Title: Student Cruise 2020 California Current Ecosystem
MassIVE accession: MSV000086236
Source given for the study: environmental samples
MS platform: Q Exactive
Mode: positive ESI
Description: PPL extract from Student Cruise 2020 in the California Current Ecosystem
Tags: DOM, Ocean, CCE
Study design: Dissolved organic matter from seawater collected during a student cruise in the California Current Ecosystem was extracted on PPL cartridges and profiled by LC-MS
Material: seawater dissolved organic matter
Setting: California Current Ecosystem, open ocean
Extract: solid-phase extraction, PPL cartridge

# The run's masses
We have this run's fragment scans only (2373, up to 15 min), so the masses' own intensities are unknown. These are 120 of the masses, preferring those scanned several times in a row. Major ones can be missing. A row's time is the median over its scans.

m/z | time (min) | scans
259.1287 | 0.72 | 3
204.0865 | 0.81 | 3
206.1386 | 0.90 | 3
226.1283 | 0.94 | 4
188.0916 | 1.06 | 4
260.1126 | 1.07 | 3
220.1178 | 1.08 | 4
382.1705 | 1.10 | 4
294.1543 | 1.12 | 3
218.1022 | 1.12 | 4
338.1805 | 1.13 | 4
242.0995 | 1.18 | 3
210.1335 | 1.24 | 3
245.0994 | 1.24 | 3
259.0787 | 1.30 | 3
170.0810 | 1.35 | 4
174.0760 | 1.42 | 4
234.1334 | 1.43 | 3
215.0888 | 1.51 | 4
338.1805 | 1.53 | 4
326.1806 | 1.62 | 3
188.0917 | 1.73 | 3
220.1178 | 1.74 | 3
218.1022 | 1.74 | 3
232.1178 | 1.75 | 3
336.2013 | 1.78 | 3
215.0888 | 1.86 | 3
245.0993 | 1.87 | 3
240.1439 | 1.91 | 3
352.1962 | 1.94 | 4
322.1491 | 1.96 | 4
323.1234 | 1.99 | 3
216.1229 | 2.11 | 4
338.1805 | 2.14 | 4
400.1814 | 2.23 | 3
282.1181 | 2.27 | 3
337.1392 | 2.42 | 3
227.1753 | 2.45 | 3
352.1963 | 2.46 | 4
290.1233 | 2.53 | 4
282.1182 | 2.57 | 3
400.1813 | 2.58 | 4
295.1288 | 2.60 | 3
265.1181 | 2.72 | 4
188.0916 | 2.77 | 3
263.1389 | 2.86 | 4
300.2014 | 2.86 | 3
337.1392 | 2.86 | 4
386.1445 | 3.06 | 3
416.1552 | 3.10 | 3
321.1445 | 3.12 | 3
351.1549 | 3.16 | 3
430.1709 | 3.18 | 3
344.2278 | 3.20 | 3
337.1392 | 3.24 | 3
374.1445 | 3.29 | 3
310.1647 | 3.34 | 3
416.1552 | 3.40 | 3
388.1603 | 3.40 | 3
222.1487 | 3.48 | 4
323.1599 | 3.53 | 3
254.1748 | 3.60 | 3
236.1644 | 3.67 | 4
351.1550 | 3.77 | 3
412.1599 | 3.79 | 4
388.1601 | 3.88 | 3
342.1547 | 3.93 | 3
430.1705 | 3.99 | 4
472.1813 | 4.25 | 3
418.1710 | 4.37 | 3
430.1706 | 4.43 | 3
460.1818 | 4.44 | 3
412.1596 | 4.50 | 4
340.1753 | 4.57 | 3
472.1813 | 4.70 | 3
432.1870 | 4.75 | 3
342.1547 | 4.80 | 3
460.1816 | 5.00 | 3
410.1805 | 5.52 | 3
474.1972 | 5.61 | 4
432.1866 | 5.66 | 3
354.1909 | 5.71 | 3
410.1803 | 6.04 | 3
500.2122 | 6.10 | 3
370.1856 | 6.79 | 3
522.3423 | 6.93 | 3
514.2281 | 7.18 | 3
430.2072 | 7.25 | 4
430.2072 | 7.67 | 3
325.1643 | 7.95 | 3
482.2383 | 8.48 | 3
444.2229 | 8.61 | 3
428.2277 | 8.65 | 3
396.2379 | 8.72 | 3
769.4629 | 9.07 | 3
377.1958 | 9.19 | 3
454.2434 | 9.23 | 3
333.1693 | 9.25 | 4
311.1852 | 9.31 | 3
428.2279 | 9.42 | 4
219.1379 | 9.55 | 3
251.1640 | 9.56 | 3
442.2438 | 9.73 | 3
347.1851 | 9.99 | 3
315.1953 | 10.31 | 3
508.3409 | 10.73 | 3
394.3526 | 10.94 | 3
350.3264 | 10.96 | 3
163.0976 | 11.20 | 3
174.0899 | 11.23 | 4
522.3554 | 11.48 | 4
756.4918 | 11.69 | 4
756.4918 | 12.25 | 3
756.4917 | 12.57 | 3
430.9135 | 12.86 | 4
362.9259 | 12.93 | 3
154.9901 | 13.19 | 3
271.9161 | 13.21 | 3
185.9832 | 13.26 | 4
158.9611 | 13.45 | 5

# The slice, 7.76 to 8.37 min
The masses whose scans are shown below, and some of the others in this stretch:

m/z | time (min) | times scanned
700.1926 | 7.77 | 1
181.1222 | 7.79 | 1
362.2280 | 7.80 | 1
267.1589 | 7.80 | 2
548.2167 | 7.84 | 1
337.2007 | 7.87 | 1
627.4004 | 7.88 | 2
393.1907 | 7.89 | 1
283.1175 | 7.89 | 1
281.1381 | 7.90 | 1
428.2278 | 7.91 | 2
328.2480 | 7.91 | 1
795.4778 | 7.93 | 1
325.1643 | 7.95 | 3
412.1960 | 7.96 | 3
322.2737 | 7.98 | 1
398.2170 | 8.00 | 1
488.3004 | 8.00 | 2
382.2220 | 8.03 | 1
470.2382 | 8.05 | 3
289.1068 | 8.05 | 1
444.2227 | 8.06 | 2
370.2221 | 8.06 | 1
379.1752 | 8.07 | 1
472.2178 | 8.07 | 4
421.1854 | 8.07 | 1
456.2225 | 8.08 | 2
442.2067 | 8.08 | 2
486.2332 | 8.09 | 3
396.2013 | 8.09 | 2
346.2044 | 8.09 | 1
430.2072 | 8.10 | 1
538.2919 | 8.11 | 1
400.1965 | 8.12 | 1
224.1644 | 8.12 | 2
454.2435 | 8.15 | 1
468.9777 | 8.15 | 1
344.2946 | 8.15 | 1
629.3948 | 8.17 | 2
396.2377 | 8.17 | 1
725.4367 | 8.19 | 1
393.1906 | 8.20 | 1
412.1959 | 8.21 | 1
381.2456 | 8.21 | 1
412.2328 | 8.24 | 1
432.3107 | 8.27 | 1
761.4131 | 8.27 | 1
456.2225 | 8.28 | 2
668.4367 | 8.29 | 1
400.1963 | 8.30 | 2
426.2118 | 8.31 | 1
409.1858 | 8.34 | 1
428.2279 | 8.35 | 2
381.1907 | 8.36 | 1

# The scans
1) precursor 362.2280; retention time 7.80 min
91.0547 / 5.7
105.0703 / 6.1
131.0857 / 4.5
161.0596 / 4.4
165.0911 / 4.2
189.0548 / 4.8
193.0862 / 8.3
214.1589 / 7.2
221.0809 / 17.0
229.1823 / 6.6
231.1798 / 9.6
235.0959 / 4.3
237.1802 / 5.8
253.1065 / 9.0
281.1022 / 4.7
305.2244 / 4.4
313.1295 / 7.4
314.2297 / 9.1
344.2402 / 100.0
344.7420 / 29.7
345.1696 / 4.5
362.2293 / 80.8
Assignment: By mass alone: 105.0703 C8H9+, 91.0547 C7H7+. Formula: undetermined. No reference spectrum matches.

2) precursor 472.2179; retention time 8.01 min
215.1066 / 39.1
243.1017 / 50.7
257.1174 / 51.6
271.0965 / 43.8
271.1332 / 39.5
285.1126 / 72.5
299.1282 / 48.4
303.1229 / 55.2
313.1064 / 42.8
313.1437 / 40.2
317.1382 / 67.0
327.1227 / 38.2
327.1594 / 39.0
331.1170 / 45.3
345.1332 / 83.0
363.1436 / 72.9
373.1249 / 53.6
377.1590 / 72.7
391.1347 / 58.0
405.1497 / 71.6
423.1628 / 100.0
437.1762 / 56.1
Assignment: C22H34NO10+; most likely C22H30O10 as [M+NH4]+. No structure assigned.

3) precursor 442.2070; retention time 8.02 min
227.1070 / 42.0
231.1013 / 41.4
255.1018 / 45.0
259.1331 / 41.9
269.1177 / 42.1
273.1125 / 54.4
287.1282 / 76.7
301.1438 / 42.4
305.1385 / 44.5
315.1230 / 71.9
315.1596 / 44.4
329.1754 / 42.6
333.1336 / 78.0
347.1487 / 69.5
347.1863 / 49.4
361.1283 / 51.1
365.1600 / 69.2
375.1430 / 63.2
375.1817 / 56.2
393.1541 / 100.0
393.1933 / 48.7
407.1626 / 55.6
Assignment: C21H32NO9+; most likely C21H28O9 as [M+NH4]+. No structure assigned.
Assigned peaks:
- 227.1070 C15H15O2+
- 231.1013 C14H15O3+
- 259.1331 C16H19O3+
- 301.1438 C18H21O4+
- 305.1385 C17H21O5+
- 315.1230 C18H19O5+
- 315.1596 C19H23O4+
- 329.1754 C20H25O4+
- 333.1336 C18H21O6+
- 347.1863 C20H27O5+ (CH5NO4 lost)
- 361.1283 C19H21O7+
- 365.1600 C19H25O7+ (C2H7NO2 lost)

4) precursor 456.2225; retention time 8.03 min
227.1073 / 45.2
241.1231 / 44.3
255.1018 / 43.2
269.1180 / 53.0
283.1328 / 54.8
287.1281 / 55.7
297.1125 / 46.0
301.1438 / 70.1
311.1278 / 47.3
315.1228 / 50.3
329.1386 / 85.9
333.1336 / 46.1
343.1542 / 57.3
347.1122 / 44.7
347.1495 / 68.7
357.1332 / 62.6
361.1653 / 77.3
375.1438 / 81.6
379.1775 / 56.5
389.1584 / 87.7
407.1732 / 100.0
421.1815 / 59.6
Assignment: C22H34NO9+; most likely C22H30O9 as [M+NH4]+. No structure assigned.

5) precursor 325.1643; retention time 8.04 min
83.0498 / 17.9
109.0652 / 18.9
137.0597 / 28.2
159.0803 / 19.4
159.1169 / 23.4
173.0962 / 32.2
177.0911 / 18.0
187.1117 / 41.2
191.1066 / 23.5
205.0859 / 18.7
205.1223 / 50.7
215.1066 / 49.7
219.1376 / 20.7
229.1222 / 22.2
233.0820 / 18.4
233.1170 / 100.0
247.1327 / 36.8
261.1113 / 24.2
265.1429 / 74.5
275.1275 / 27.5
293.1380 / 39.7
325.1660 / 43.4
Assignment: C17H25O6+; most likely C17H24O6 as [M+H]+. No structure assigned.
Assigned peaks:
- 83.0498 C5H7O+
- 109.0652 C7H9O+
- 137.0597 C8H9O2+
- 159.0803 C11H11O+
- 159.1169 C12H15+
- 173.0962 C12H13O+
- 177.0911 C11H13O2+
- 187.1117 C13H15O+
- 191.1066 C12H15O2+
- 205.0859 C12H13O3+
- 205.1223 C13H17O2+
- 215.1066 C14H15O2+
- 229.1222 C15H17O2+
- 233.1170 C14H17O3+ (C3H8O3 lost)
- 247.1327 C15H19O3+ (C2H6O3 lost)
- 325.1660 precursor

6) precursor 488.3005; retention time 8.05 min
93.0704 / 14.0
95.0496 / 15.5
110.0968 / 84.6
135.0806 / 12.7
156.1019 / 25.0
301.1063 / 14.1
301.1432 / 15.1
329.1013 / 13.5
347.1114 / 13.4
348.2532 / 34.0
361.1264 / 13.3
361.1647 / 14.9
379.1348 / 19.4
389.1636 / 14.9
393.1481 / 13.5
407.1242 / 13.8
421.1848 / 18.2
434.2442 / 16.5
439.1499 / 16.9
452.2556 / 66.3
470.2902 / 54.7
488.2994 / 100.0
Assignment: Tentative composition C28H42NO6+.

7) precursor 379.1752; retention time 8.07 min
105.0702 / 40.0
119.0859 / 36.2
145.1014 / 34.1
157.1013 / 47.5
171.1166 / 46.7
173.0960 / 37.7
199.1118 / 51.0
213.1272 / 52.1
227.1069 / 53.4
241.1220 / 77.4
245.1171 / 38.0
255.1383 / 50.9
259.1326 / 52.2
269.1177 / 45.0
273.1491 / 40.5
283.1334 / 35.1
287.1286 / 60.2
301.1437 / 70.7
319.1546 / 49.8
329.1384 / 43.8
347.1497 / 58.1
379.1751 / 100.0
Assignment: C20H27O7+; most likely C20H26O7 as [M+H]+. No structure assigned.
Assigned peaks:
- 105.0702 C8H9+
- 119.0859 C9H11+
- 145.1014 C11H13+
- 157.1013 C12H13+
- 171.1166 C13H15+
- 173.0960 C12H13O+
- 199.1118 C14H15O+
- 213.1272 C15H17O+
- 227.1069 C15H15O2+
- 245.1171 C15H17O3+
- 255.1383 C17H19O2+
- 269.1177 C17H17O3+
- 273.1491 C17H21O3+
- 283.1334 C18H19O3+
- 287.1286 C17H19O4+ (C3H8O3 lost)
- 301.1437 C18H21O4+ (C2H6O3 lost)
- 319.1546 C18H23O5+ (C2H4O2 lost)
- 329.1384 C19H21O5+
- 347.1497 C19H23O6+ (CH4O lost)
- 379.1751 precursor

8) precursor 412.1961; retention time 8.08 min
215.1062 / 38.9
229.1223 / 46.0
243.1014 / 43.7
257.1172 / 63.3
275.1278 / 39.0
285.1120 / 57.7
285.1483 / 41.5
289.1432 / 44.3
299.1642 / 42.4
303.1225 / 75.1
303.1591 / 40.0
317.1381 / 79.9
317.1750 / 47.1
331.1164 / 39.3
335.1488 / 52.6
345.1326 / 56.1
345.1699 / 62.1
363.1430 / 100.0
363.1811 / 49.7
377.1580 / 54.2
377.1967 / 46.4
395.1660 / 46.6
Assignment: C20H30NO8+; most likely C20H26O8 as [M+NH4]+. No structure assigned.

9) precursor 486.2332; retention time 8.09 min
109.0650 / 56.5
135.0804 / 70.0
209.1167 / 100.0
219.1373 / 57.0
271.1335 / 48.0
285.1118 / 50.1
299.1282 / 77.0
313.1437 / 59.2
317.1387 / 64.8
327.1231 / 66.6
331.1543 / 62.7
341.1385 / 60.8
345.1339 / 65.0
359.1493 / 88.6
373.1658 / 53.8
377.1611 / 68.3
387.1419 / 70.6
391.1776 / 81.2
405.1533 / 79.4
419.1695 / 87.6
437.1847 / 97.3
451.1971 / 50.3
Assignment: C23H36NO10+; most likely C23H32O10 as [M+NH4]+. No structure assigned.

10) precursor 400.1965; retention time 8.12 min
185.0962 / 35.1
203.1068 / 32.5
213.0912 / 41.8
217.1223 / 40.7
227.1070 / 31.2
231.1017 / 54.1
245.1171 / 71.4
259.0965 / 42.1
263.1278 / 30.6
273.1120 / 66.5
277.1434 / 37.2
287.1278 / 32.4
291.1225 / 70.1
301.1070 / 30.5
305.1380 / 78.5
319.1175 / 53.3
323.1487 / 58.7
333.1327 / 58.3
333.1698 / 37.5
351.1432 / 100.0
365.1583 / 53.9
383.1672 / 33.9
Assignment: C19H30NO8+; most likely C19H26O8 as [M+NH4]+. No structure assigned.

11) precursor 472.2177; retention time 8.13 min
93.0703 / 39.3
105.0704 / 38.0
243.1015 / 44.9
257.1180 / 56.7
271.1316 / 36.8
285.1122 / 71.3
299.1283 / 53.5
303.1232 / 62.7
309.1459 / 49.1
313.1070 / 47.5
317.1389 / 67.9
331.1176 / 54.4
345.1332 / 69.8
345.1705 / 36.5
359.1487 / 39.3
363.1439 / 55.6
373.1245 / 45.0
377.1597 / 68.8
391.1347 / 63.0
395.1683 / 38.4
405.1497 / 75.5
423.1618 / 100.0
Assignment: C22H34NO10+; most likely C22H30O10 as [M+NH4]+. No structure assigned.
Assigned peaks:
- 93.0703 C7H9+
- 105.0704 C8H9+
- 243.1015 C15H15O3+
- 257.1180 C16H17O3+
- 345.1332 C19H21O6+
- 345.1705 C20H25O5+
- 363.1439 C19H23O7+
- 377.1597 C20H25O7+

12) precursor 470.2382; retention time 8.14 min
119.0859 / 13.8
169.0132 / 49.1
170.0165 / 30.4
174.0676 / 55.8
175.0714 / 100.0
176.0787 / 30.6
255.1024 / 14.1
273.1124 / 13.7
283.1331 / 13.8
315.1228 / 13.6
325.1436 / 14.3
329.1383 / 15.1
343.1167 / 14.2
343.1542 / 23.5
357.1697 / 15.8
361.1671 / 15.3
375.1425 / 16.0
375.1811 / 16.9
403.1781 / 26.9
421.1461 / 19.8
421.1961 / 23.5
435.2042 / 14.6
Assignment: C23H36NO9+; most likely C23H32O9 as [M+NH4]+. No structure assigned.

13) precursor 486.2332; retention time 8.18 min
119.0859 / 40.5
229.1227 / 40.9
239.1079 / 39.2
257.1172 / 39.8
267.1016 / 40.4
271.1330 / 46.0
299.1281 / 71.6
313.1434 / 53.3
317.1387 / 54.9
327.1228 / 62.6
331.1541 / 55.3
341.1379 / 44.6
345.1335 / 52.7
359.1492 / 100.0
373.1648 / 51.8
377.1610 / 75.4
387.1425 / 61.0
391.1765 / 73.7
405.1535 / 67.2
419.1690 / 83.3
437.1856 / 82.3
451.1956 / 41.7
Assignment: C23H36NO10+; most likely C23H32O10 as [M+NH4]+. No structure assigned.

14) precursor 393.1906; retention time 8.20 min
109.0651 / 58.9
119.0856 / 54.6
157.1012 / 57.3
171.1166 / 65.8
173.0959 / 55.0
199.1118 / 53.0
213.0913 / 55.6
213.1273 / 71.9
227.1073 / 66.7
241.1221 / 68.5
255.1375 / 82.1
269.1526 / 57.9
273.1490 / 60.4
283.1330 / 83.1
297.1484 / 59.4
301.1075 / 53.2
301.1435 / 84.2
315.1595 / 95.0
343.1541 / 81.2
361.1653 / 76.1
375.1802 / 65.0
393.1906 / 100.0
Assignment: C21H29O7+; most likely C21H28O7 as [M+H]+. No structure assigned.
Assigned peaks:
- 109.0651 C7H9O+
- 119.0856 C9H11+
- 157.1012 C12H13+
- 171.1166 C13H15+
- 173.0959 C12H13O+
- 199.1118 C14H15O+
- 213.0913 C14H13O2+
- 213.1273 C15H17O+
- 227.1073 C15H15O2+
- 241.1221 C16H17O2+
- 273.1490 C17H21O3+
- 283.1330 C18H19O3+
- 301.1435 C18H21O4+ (C3H8O3 lost)
- 315.1595 C19H23O4+ (C2H6O3 lost)
- 343.1541 C20H23O5+
- 361.1653 C20H25O6+ (CH4O lost)
- 375.1802 C21H27O6+ (H2O lost)
- 393.1906 precursor

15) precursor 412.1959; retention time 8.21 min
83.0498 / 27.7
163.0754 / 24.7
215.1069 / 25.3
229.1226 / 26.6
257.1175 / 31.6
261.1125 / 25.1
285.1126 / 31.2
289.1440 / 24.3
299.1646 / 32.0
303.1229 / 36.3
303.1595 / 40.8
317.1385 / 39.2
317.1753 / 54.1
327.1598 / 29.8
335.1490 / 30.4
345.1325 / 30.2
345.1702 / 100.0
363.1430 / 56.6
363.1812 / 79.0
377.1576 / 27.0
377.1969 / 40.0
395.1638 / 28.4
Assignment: C20H30NO8+; most likely C20H26O8 as [M+NH4]+. No structure assigned.
Assigned peaks:
- 83.0498 C5H7O+
- 163.0754 C10H11O2+
- 215.1069 C14H15O2+
- 229.1226 C15H17O2+
- 261.1125 C15H17O4+
- 285.1126 C17H17O4+
- 289.1440 C17H21O4+
- 299.1646 C19H23O3+
- 303.1229 C17H19O5+
- 303.1595 C18H23O4+
- 317.1385 C18H21O5+
- 317.1753 C19H25O4+ (CH5NO4 lost)
- 335.1490 C18H23O6+ (C2H7NO2 lost)

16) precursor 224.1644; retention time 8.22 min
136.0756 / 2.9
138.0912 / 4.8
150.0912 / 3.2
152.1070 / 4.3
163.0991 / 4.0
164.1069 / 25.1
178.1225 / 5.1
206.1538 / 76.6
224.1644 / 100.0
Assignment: C13H22NO2+; most likely C13H21NO2 as [M+H]+. No structure assigned.
Assigned peaks:
- 138.0912 C8H12NO+ (C5H10O lost)
- 150.0912 C9H12NO+ (C4H10O lost)
- 152.1070 C9H14NO+ (C4H8O lost)
- 164.1069 C10H14NO+ (C3H8O lost)
- 178.1225 C11H16NO+ (C2H6O lost)
- 206.1538 C13H20NO+ (H2O lost)
- 224.1644 precursor

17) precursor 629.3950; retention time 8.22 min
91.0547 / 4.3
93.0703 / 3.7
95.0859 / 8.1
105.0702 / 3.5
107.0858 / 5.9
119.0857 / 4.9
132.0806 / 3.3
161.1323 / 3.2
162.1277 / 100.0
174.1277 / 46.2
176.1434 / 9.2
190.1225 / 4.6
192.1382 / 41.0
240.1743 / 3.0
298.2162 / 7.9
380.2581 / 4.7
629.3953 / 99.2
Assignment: By mass alone: 174.1277 C12H16N+, 107.0858 C8H11+, 95.0859 C7H11+. Formula: undetermined. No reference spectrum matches.

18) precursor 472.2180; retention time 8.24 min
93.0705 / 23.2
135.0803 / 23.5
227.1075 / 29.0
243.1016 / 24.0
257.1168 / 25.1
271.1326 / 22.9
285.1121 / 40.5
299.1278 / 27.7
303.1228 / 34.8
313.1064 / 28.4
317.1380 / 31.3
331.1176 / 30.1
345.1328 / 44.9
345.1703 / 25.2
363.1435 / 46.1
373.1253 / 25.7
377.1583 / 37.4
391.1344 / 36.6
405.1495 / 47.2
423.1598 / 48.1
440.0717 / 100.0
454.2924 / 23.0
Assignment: C22H34NO10+; most likely C22H30O10 as [M+NH4]+. No structure assigned.

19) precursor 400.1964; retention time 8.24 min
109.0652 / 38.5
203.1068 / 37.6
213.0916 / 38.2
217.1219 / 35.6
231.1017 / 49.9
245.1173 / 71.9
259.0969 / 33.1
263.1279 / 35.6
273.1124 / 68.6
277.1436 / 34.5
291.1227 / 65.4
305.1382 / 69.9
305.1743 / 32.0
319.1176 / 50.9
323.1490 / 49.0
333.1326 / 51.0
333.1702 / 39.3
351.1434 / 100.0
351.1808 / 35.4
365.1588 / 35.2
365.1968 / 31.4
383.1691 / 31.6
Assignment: C19H30NO8+; most likely C19H26O8 as [M+NH4]+. No structure assigned.
Assigned peaks:
- 109.0652 C7H9O+
- 203.1068 C13H15O2+
- 213.0916 C14H13O2+
- 263.1279 C15H19O4+
- 273.1124 C16H17O4+
- 277.1436 C16H21O4+
- 291.1227 C16H19O5+
- 323.1490 C17H23O6+ (C2H7NO2 lost)

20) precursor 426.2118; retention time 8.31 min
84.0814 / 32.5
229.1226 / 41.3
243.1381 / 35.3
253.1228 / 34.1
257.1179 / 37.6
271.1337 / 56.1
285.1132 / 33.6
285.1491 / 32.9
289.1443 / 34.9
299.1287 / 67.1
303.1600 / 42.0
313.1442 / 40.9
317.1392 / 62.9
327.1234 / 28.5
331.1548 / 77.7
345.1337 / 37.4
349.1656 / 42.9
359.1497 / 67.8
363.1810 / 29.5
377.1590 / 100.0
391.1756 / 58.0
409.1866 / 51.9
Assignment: Ion formula C21H32NO8+; adduct and structure open.
Assigned peaks:
- 229.1226 C15H17O2+
- 243.1381 C16H19O2+
- 285.1491 C18H21O3+
- 289.1443 C17H21O4+
- 299.1287 C18H19O4+
- 303.1600 C18H23O4+
- 313.1442 C19H21O4+
- 317.1392 C18H21O5+
- 327.1234 C19H19O5+
- 331.1548 C19H23O5+
- 345.1337 C19H21O6+
- 349.1656 C19H25O6+ (C2H7NO2 lost)
- 359.1497 C20H23O6+
- 363.1810 C20H27O6+ (CH5NO2 lost)
- 391.1756 C21H27O7+ (H2O + NH3 lost)
- 409.1866 C21H29O8+ (NH3 lost)

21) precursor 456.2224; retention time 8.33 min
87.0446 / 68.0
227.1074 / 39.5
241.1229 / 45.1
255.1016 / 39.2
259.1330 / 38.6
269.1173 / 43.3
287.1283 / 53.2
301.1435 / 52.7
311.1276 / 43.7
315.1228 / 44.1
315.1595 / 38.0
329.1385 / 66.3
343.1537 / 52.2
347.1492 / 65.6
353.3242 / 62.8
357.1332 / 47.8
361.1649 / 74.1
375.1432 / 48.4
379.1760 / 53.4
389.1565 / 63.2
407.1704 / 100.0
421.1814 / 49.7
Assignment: Ion formula C22H34NO9+; adduct and structure open.
Assigned peaks:
- 87.0446 C4H7O2+
- 227.1074 C15H15O2+
- 241.1229 C16H17O2+
- 259.1330 C16H19O3+
- 315.1595 C19H23O4+
- 329.1385 C19H21O5+
- 347.1492 C19H23O6+
- 361.1649 C20H25O6+
- 379.1760 C20H27O7+ (C2H7NO2 lost)
- 407.1704 C21H27O8+

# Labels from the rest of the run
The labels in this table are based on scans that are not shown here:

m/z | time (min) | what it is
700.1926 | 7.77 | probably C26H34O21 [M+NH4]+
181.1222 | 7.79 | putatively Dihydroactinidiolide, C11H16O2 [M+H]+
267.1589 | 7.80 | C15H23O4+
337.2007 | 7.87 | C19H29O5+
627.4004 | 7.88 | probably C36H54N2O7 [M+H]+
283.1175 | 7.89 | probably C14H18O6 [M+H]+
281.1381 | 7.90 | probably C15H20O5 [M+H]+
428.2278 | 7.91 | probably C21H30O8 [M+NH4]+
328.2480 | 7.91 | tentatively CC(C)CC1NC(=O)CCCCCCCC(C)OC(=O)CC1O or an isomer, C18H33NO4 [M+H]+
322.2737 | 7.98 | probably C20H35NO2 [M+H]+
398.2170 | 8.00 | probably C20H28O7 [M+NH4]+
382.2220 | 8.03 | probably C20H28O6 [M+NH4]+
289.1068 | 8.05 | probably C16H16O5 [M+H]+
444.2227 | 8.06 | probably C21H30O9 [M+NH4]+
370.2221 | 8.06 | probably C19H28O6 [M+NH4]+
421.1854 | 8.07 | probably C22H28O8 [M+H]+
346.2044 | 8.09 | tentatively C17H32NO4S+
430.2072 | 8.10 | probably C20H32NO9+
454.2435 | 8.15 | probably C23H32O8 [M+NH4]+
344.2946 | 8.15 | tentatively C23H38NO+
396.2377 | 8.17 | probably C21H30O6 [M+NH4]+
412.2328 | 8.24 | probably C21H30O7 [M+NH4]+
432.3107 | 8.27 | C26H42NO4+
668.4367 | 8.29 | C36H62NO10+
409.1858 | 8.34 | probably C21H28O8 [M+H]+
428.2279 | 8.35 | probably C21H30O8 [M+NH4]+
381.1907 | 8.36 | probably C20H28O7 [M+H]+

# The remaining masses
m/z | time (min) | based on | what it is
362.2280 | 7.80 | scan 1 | unknown
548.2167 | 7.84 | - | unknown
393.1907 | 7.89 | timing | probably [M+H-H2O]+ of the molecule that gives 428.2278 (C21H30O8)
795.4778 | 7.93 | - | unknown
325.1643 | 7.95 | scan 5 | probably C17H24O6 [M+H]+
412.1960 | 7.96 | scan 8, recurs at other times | probably C20H26O8 [M+NH4]+ (perhaps background, or a peak's tail)
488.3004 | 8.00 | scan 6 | tentatively C28H42NO6+
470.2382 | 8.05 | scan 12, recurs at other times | probably C23H32O9 [M+NH4]+ (perhaps background, or a peak's tail)
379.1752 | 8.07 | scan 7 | probably C20H26O7 [M+H]+
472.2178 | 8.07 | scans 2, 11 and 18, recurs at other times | probably C22H30O10 [M+NH4]+ (perhaps background, or a peak's tail)
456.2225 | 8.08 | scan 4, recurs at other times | probably C22H30O9 [M+NH4]+ (perhaps background, or a peak's tail)
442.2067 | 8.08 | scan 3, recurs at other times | probably C21H28O9 [M+NH4]+ (perhaps background, or a peak's tail)
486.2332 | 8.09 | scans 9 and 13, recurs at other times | probably C23H32O10 [M+NH4]+ (perhaps background, or a peak's tail)
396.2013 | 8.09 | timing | probably [M+NH4]+ of the molecule that gives 379.1752 (C20H26O7)
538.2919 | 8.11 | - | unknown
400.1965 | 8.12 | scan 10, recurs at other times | probably C19H26O8 [M+NH4]+ (perhaps background, or a peak's tail)
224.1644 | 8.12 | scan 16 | probably C13H21NO2 [M+H]+
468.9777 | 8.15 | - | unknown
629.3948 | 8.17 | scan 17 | unknown
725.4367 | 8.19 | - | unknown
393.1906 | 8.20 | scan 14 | probably C21H28O7 [M+H]+
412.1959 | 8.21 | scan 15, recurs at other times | probably C20H26O8 [M+NH4]+ (perhaps background, or a peak's tail)
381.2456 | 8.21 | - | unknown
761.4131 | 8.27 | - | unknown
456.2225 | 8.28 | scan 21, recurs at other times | C22H34NO9+ (perhaps background, or a peak's tail)
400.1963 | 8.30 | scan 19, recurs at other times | probably C19H26O8 [M+NH4]+ (perhaps background, or a peak's tail)
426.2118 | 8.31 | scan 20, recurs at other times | C21H32NO8+ (perhaps background, or a peak's tail)

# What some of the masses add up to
- At 7.91 min, 2 masses probably come from one molecule, C21H30O8: 428.2278 [M+NH4]+ and 393.1907 [M+H-H2O]+.
- At 8.07 min, 2 masses probably come from one molecule, C20H26O7: 379.1752 [M+H]+ and 396.2013 [M+NH4]+.